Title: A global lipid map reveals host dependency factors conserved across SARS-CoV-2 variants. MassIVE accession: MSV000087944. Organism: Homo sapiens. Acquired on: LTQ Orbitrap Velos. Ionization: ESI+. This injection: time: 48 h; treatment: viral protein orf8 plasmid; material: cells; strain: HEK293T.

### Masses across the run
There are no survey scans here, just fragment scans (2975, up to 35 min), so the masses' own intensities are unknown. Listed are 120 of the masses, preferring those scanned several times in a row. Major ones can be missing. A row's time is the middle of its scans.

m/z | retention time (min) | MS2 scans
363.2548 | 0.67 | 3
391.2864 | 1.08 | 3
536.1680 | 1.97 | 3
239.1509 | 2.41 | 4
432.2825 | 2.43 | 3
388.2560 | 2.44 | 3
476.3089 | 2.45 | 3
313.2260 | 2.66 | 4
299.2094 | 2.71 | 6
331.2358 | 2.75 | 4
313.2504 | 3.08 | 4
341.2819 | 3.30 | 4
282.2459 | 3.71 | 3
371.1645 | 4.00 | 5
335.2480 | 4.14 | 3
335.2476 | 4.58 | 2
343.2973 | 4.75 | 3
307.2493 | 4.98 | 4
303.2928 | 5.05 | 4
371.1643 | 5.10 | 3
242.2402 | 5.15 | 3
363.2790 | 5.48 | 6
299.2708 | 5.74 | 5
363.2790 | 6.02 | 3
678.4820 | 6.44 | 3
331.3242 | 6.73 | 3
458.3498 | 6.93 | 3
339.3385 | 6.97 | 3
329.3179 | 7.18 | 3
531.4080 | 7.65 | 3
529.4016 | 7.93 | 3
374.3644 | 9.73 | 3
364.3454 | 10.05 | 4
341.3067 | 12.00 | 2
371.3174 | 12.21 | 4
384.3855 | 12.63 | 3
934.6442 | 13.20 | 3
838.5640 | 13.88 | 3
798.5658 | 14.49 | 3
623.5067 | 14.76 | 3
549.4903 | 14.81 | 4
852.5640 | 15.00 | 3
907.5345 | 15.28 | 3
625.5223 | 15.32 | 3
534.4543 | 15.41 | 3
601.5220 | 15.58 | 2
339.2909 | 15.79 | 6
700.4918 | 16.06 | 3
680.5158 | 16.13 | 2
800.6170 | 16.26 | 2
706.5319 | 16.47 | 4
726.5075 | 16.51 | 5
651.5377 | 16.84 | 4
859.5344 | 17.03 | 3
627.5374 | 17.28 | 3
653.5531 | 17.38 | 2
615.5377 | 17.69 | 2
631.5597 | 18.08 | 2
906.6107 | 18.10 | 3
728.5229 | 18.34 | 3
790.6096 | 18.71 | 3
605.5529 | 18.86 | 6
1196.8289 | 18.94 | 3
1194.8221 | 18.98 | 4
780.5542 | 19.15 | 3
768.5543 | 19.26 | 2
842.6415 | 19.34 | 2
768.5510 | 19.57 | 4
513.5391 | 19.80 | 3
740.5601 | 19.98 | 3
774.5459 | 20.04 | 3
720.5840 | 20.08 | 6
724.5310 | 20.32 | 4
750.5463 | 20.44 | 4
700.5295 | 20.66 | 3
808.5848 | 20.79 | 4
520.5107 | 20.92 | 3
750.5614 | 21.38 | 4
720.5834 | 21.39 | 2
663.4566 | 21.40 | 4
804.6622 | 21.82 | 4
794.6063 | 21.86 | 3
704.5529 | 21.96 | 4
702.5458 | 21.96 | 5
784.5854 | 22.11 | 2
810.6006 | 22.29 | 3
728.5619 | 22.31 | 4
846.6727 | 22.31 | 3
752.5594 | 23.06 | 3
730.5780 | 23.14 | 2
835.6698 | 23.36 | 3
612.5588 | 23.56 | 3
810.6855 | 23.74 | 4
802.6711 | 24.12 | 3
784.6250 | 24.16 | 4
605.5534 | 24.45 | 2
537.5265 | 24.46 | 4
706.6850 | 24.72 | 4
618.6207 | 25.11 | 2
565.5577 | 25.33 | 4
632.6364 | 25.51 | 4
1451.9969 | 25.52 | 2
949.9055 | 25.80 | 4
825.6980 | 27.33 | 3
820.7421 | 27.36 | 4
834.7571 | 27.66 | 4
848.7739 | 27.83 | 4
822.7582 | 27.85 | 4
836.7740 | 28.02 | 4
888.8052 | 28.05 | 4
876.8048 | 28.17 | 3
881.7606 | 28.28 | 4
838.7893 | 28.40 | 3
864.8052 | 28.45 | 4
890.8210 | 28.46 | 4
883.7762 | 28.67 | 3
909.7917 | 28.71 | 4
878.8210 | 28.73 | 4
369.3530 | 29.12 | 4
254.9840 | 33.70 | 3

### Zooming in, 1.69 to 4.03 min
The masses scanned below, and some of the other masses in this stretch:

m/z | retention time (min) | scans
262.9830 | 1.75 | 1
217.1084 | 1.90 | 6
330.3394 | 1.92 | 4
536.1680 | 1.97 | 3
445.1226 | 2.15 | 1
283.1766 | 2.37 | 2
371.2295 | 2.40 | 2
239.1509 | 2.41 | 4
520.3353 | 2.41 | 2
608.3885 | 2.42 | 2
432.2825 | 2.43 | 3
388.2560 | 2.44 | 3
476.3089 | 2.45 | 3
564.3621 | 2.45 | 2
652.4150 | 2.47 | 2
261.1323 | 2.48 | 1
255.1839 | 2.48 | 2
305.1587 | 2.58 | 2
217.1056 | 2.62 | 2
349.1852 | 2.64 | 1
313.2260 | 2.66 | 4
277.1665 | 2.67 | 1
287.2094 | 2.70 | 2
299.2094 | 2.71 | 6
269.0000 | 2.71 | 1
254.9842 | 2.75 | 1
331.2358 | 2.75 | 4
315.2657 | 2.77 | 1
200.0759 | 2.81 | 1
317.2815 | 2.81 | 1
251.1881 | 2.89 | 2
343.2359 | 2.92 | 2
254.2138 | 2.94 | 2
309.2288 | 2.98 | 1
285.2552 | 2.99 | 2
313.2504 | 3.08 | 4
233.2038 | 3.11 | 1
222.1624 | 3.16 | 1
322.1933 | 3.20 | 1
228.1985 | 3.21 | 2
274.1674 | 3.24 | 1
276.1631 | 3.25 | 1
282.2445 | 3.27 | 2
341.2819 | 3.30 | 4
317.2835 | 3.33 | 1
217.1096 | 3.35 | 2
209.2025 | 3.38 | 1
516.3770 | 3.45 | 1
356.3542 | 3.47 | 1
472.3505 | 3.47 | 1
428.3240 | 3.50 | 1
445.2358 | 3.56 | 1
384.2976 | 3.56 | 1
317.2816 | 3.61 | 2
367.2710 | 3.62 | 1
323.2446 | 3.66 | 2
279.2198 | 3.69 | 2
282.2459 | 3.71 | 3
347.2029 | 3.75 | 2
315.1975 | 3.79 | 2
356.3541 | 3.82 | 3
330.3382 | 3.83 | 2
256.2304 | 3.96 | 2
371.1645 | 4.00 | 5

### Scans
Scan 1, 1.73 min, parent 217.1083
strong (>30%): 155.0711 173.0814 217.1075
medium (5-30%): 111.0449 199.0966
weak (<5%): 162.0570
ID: Formula only (level 4): C10H16O5, [M+H]+.
Annotated peaks: 111.0449 = C6H7O2+; 155.0711 = C8H11O3+ (loss of C2H6O2); 173.0814 = C8H13O4+ (loss of C2H4O); 199.0966 = C10H15O4+ (loss of H2O); 217.1075 = C10H17O5+ precursor

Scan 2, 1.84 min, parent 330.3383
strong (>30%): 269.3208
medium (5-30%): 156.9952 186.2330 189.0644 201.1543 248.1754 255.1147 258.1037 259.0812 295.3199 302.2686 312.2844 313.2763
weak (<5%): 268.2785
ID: The ion is C20H44NO2+. Confidence 0.94.
Annotated peaks: 269.3208 = C19H41+ (loss of CH3NO2)
Possible structures for C20H40O2 [M+NH4]+ (probability): eicosanoate, CCCCCCCCCCCCCCCCCCCC(=O)O, p=0.17; ethyl stearate, CCCCCCCCCCCCCCCCCC(=O)OCC, p=0.04; not listed, p=0.79

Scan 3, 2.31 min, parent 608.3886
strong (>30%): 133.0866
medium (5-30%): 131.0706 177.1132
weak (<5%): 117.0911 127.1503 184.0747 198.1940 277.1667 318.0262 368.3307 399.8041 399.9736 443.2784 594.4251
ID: HO-PEG13-OH, OCCOCCOCCOCCOCCOCCOCCOCCOCCOCCOCCOCCOCCO; C26H54O14, [M+NH4]+. No standard was run. Confidence 0.90.
Annotated peaks: 131.0706 = C6H11O3+; 133.0866 = C6H13O3+ (*CCOCCOCCO); 177.1132 = C8H17O4+ (*CCOCCOCCOCCO)
Possible structures for C26H54O14 [M+NH4]+ (probability): HO-PEG13-OH, OCCOCCOCCOCCOCCOCCOCCOCCOCCOCCOCCOCCOCCO, p=0.90; not listed, p=0.10

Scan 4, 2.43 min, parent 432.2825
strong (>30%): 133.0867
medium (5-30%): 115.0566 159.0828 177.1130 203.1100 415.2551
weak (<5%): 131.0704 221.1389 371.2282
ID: Nonaethylene glycol, OCCOCCOCCOCCOCCOCCOCCOCCOCCO; C18H38O10, [M+NH4]+. No standard was run. Confidence 0.90.
Annotated peaks: 133.0867 = C6H13O3+ (*CCOCCOCCO); 177.1130 = C8H17O4+ (*CCOCCOCCOCCO); 415.2551 = C18H39O10+ (loss of NH3)
Possible structures for C18H38O10 [M+NH4]+ (probability): Nonaethylene glycol, OCCOCCOCCOCCOCCOCCOCCOCCOCCO, p=0.90; not listed, p=0.10

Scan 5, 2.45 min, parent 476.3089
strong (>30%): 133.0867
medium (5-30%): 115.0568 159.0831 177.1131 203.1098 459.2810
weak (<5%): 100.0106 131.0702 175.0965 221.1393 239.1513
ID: decaethylene glycol, OCCOCCOCCOCCOCCOCCOCCOCCOCCOCCO; C20H42O11, [M+NH4]+. No standard was run. Confidence 0.91.
Annotated peaks: 133.0867 = C6H13O3+ (*CCOCCOCCO); 177.1131 = C8H17O4+ (*CCOCCOCCOCCO); 459.2810 = C20H43O11+ (loss of NH3)
Possible structures for C20H42O11 [M+NH4]+ (probability): decaethylene glycol, OCCOCCOCCOCCOCCOCCOCCOCCOCCOCCO, p=0.91; not listed, p=0.09

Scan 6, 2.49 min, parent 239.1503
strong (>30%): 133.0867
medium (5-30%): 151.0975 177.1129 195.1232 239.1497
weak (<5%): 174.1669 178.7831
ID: pentaethylene glycol, OCCOCCOCCOCCOCCO; C10H22O6, [M+H]+. No standard was run. Confidence 0.93. Class: Organooxygen compounds.
Annotated peaks: 133.0867 = C6H13O3+ (*CCOCCOCCO); 151.0975 = C6H15O4+ (*OCCOCCOCCO); 177.1129 = C8H17O4+ (*CCOCCOCCOCCO); 195.1232 = C8H19O5+ (loss of C2H4O); 239.1497 = C10H23O6+ precursor
Possible structures for C10H22O6 [M+H]+ (probability): pentaethylene glycol, OCCOCCOCCOCCOCCO, p=0.93; not listed, p=0.07

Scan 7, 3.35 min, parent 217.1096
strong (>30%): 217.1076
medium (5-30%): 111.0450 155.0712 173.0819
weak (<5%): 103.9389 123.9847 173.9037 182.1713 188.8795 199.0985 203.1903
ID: Fragments with one fitting formula: 173.0819 C8H13O4+, 155.0712 C8H11O3+, 111.0450 C6H7O2+. Formula: undetermined. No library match.

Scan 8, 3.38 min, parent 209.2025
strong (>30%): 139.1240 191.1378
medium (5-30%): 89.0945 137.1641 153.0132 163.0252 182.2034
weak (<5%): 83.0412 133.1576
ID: Ion formula probably C13H25N2+. A better scan would help confirm this. Much of the strong signal is not assigned to this ion.

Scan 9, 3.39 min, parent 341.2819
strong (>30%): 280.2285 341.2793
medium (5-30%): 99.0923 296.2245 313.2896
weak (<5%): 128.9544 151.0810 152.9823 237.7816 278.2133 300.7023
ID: Precursor loses C2H7N to 296.2245. Fragments with one fitting formula: 99.0923 C5H11N2+. Formula candidates: C19H37N2O3+ 0.23. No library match.

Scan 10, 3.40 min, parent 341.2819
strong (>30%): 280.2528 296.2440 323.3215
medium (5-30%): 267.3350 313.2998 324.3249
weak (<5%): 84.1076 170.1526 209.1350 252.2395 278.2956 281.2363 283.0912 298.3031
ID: Ion formula probably C19H37N2O3+. A better scan would help confirm this.

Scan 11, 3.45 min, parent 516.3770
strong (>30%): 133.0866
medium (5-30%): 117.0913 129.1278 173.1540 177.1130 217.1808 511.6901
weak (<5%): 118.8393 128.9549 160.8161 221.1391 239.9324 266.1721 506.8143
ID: [M+NH4]+ of C24H50O10; best candidate, uncertain: CCCCCCOCCOCCOCCOCCOCCOCCOCCOCCOCCO. Confidence 0.61.
Annotated peaks: 117.0913 = C6H13O2+; 129.1278 = C8H17O+; 133.0866 = C6H13O3+; 173.1540 = C10H21O2+; 177.1130 = C8H17O4+; 217.1808 = C12H25O3+; 221.1391 = C10H21O5+
Possible structures for C24H50O10 [M+NH4]+ (probability): CCCCCCOCCOCCOCCOCCOCCOCCOCCOCCOCCO, p=0.61; CCC(C)CCOCCOCCOCCOCCOCCOCCOCCOCCOCCO (in silico), p=0.03; not listed, p=0.36

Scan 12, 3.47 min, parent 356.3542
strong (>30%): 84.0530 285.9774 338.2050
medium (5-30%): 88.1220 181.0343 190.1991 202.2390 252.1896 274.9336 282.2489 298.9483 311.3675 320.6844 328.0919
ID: Ion formula probably C22H46NO2+. Much of the strong signal is not assigned to this ion.

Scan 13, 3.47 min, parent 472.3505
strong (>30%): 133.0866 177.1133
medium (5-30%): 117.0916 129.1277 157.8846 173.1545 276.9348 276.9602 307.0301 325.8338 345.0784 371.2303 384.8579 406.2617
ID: [M+NH4]+ of C22H46O9; best candidate, uncertain: CCCCCCOCCOCCOCCOCCOCCOCCOCCOCCO. Confidence 0.63. Class: Organooxygen compounds.
Annotated peaks: 117.0916 = C6H13O2+; 129.1277 = C8H17O+; 133.0866 = C6H13O3+; 173.1545 = C10H21O2+; 177.1133 = C8H17O4+; 371.2303 = C16H35O9+
Possible structures for C22H46O9 [M+NH4]+ (probability): CCCCCCOCCOCCOCCOCCOCCOCCOCCOCCO, p=0.63; CCC(C)CCOCCOCCOCCOCCOCCOCCOCCOCCO, p=0.08; not listed, p=0.29

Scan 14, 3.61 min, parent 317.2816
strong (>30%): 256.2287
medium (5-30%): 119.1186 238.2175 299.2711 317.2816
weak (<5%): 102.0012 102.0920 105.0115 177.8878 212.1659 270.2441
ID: Ion C17H37N2O3+, likely [M+H]+ of C17H36N2O3; structure open. Confidence 0.85.
Annotated peaks: 102.0920 = C5H12NO+; 119.1186 = C5H15N2O+; 238.2175 = C15H28NO+; 256.2287 = C15H30NO2+ (loss of C2H7NO); 299.2711 = C17H35N2O2+ (loss of H2O); 317.2816 = C17H37N2O3+ precursor
Possible structures for C17H36N2O3 [M+H]+ (probability): O=C(CCCCCCCCCCCO)NCCCNCCO (in silico), p=0.08; CCCCCCCCCC(O)CC(=O)NCCCNCCO (in silico), p=0.07; not listed, p=0.85

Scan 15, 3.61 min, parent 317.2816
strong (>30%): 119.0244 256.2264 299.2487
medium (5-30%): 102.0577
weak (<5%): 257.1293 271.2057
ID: The ion is C17H37N2O3+. A better scan would help confirm this.

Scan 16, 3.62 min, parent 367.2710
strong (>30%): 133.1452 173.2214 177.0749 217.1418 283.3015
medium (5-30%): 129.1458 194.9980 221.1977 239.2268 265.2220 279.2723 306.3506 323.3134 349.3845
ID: The ion is C18H39O7+. A better scan would help confirm this. Much of the strong signal is not assigned to this ion.

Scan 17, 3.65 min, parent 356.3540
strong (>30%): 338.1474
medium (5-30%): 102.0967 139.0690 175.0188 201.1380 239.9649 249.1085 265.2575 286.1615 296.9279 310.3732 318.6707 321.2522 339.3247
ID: The ion is C22H46NO2+. Much of the strong signal is not assigned to this ion.

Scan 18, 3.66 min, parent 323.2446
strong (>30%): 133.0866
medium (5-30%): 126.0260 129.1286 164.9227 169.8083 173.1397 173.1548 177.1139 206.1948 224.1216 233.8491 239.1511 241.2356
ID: Ion formula probably C16H35O6+. This ion alone may not settle the call. Confidence 0.62.
Annotated peaks: 129.1286 = C8H17O+; 133.0866 = C6H13O3+; 173.1548 = C10H21O2+; 177.1139 = C8H17O4+

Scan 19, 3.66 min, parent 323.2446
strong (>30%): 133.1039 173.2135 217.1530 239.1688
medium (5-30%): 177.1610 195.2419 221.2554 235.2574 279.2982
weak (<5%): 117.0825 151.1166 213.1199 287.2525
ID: The ion is C16H35O6+. A better scan would help confirm this. Much of the strong signal is not assigned to this ion.

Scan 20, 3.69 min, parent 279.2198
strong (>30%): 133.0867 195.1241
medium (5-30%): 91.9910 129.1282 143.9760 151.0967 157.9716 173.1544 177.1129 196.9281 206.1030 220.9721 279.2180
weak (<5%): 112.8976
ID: Fragments with one fitting formula: 129.1282 C8H17O+. Formula: undetermined. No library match.

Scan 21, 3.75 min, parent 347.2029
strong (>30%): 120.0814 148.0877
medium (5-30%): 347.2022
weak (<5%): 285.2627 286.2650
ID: [M]+ of C17H27N6S, probably CC(C)N(c1n[n+](C)c(N=Nc2ccc(N(C)C)cc2)s1)C(C)C. Confidence 0.83.
Annotated peaks: 120.0814 = C8H10N+ (*c1ccc(N(C)C)cc1); 148.0877 = C8H10N3+ (*N=Nc1ccc(N(C)C)cc1); 347.2022 = C17H27N6S+ precursor
Possible structures for C17H27N6S [M]+ (probability): CC(C)N(c1n[n+](C)c(N=Nc2ccc(N(C)C)cc2)s1)C(C)C, p=0.83; not listed, p=0.17

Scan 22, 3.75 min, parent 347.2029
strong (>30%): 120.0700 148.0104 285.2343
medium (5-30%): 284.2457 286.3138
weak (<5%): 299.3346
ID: Ion formula probably C17H27N6S+. A better scan would help confirm this. Much of the strong signal is not assigned to this ion.

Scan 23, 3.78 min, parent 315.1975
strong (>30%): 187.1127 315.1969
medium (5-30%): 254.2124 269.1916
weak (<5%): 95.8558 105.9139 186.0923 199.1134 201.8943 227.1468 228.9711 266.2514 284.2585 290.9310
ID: Ion formula probably C20H27O3+. A better scan would help confirm this. Confidence 0.69.
Annotated peaks: 187.1127 = C13H15O+; 269.1916 = C19H25O+ (loss of CH2O2); 315.1969 = C20H27O3+ precursor
Possible structures for C20H26O3 [M+H]+ (probability): CC(C)c1ccc2c(c1)C(=O)CC1C(C)(C(=O)O)CCCC21C, p=0.10; not listed, p=0.90

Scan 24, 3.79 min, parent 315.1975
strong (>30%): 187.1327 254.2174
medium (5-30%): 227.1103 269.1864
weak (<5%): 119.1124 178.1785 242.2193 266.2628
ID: Ion formula probably C20H27O3+. A better scan would help confirm this.

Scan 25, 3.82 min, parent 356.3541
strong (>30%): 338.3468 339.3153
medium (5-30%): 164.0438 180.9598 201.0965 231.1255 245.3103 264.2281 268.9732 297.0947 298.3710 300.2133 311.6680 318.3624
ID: Ion formula probably C22H46NO2+.

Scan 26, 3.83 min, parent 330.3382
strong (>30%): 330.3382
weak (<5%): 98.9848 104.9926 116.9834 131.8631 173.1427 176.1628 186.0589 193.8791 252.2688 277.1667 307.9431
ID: Ion formula probably C20H44NO2+.

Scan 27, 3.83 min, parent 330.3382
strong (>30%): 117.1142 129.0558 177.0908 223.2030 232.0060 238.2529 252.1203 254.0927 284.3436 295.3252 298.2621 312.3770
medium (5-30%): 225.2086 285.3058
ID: Ion formula probably C20H44NO2+. Much of the strong signal is not assigned to this ion.

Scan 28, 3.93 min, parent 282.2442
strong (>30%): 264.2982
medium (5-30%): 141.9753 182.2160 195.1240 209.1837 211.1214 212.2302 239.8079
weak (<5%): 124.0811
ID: Ion formula probably C17H32NO2+. A better scan would help confirm this. Much of the strong signal is not assigned to this ion.

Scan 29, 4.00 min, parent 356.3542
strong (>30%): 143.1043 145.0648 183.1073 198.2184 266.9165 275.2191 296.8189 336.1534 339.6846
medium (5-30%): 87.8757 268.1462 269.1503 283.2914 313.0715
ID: Ion formula probably C22H46NO2+. Much of the strong signal is not assigned to this ion.

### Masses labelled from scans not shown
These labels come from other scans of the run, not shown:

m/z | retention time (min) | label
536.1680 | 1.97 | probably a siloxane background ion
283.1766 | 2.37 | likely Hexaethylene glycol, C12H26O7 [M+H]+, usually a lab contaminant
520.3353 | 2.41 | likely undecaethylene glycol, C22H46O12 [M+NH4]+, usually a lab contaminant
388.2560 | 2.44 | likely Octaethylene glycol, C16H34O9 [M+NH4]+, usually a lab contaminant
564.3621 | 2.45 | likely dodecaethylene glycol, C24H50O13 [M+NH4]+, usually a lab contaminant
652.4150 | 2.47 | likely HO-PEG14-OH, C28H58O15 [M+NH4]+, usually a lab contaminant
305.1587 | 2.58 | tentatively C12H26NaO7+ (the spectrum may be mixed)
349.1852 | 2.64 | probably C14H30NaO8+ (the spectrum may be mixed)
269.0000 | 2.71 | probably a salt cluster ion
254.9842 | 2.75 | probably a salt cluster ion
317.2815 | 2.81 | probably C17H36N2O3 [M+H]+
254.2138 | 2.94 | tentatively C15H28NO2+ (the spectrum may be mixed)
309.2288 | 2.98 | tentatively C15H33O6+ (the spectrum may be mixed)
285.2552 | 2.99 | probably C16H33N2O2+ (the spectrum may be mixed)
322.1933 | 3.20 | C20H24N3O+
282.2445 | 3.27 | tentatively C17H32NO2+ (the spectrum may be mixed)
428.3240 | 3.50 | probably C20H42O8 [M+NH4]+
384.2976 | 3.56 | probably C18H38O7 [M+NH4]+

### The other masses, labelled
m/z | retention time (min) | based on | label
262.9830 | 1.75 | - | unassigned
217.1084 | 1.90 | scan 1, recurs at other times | probably C10H16O5 [M+H]+ (perhaps background, or a peak's tail)
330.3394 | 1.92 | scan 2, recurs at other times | C20H44NO2+ (perhaps background, or a peak's tail)
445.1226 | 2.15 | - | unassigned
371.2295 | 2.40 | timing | probably [M+H]+ of the molecule that gives 388.2560 (likely Octaethylene glycol), usually a lab contaminant
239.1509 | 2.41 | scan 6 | pentaethylene glycol, C10H22O6 [M+H]+, usually a lab contaminant
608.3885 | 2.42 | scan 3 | HO-PEG13-OH, C26H54O14 [M+NH4]+, usually a lab contaminant
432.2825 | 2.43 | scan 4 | Nonaethylene glycol, C18H38O10 [M+NH4]+, usually a lab contaminant
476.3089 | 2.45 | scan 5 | decaethylene glycol, C20H42O11 [M+NH4]+, usually a lab contaminant
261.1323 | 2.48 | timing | probably [M+Na]+ of the molecule that gives 239.1509 (pentaethylene glycol), usually a lab contaminant
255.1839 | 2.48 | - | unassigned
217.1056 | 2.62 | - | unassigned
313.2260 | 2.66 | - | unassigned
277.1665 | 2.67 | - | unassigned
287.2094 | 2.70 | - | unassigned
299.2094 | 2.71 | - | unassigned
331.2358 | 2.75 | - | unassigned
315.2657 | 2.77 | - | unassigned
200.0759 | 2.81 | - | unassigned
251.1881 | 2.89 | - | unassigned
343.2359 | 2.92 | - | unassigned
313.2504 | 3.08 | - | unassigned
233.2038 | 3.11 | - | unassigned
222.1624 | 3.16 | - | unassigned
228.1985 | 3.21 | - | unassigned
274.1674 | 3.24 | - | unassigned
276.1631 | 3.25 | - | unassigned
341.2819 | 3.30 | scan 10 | tentatively C19H37N2O3+
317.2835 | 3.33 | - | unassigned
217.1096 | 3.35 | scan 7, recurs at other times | unassigned (perhaps background, or a peak's tail)
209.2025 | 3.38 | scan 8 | tentatively C13H25N2+ (the spectrum may be mixed)
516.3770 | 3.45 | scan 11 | tentatively CCCCCCOCCOCCOCCOCCOCCOCCOCCOCCOCCO, C24H50O10 [M+NH4]+, usually a lab contaminant
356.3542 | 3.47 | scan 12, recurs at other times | tentatively C22H46NO2+ (the spectrum may be mixed) (perhaps background, or a peak's tail)
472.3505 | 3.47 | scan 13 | tentatively CCCCCCOCCOCCOCCOCCOCCOCCOCCOCCO, C22H46O9 [M+NH4]+, usually a lab contaminant
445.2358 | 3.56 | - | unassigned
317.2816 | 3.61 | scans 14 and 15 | probably C17H36N2O3 [M+H]+
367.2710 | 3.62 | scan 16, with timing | probably [M+H]+ of the molecule that gives 384.2976 (C18H38O7)
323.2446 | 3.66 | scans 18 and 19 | tentatively C16H35O6+
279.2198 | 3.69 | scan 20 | unassigned
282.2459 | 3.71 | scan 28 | tentatively C17H32NO2+ (the spectrum may be mixed)
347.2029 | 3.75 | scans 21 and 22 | likely CC(C)N(c1n[n+](C)c(N=Nc2ccc(N(C)C)cc2)s1)C(C)C, C17H27N6S [M]+
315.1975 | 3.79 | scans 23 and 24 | tentatively C20H27O3+
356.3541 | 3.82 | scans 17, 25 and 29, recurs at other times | probably C22H46NO2+ (the spectrum may be mixed) (perhaps background, or a peak's tail)
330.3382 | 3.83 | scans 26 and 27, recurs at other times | tentatively C20H44NO2+ (perhaps background, or a peak's tail)
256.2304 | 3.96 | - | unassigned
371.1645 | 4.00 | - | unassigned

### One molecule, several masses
- At 2.41 min, 2 masses probably come from one molecule, pentaethylene glycol (C10H22O6), usually a lab contaminant: 239.1509 [M+H]+ and 261.1323 [M+Na]+.
- At 2.44 min, 2 masses probably come from one molecule, likely Octaethylene glycol (C16H34O9), usually a lab contaminant: 388.2560 [M+NH4]+ and 371.2295 [M+H]+.
- At 3.56 min, 2 masses probably come from one molecule, C18H38O7: 384.2976 [M+NH4]+ and 367.2710 [M+H]+.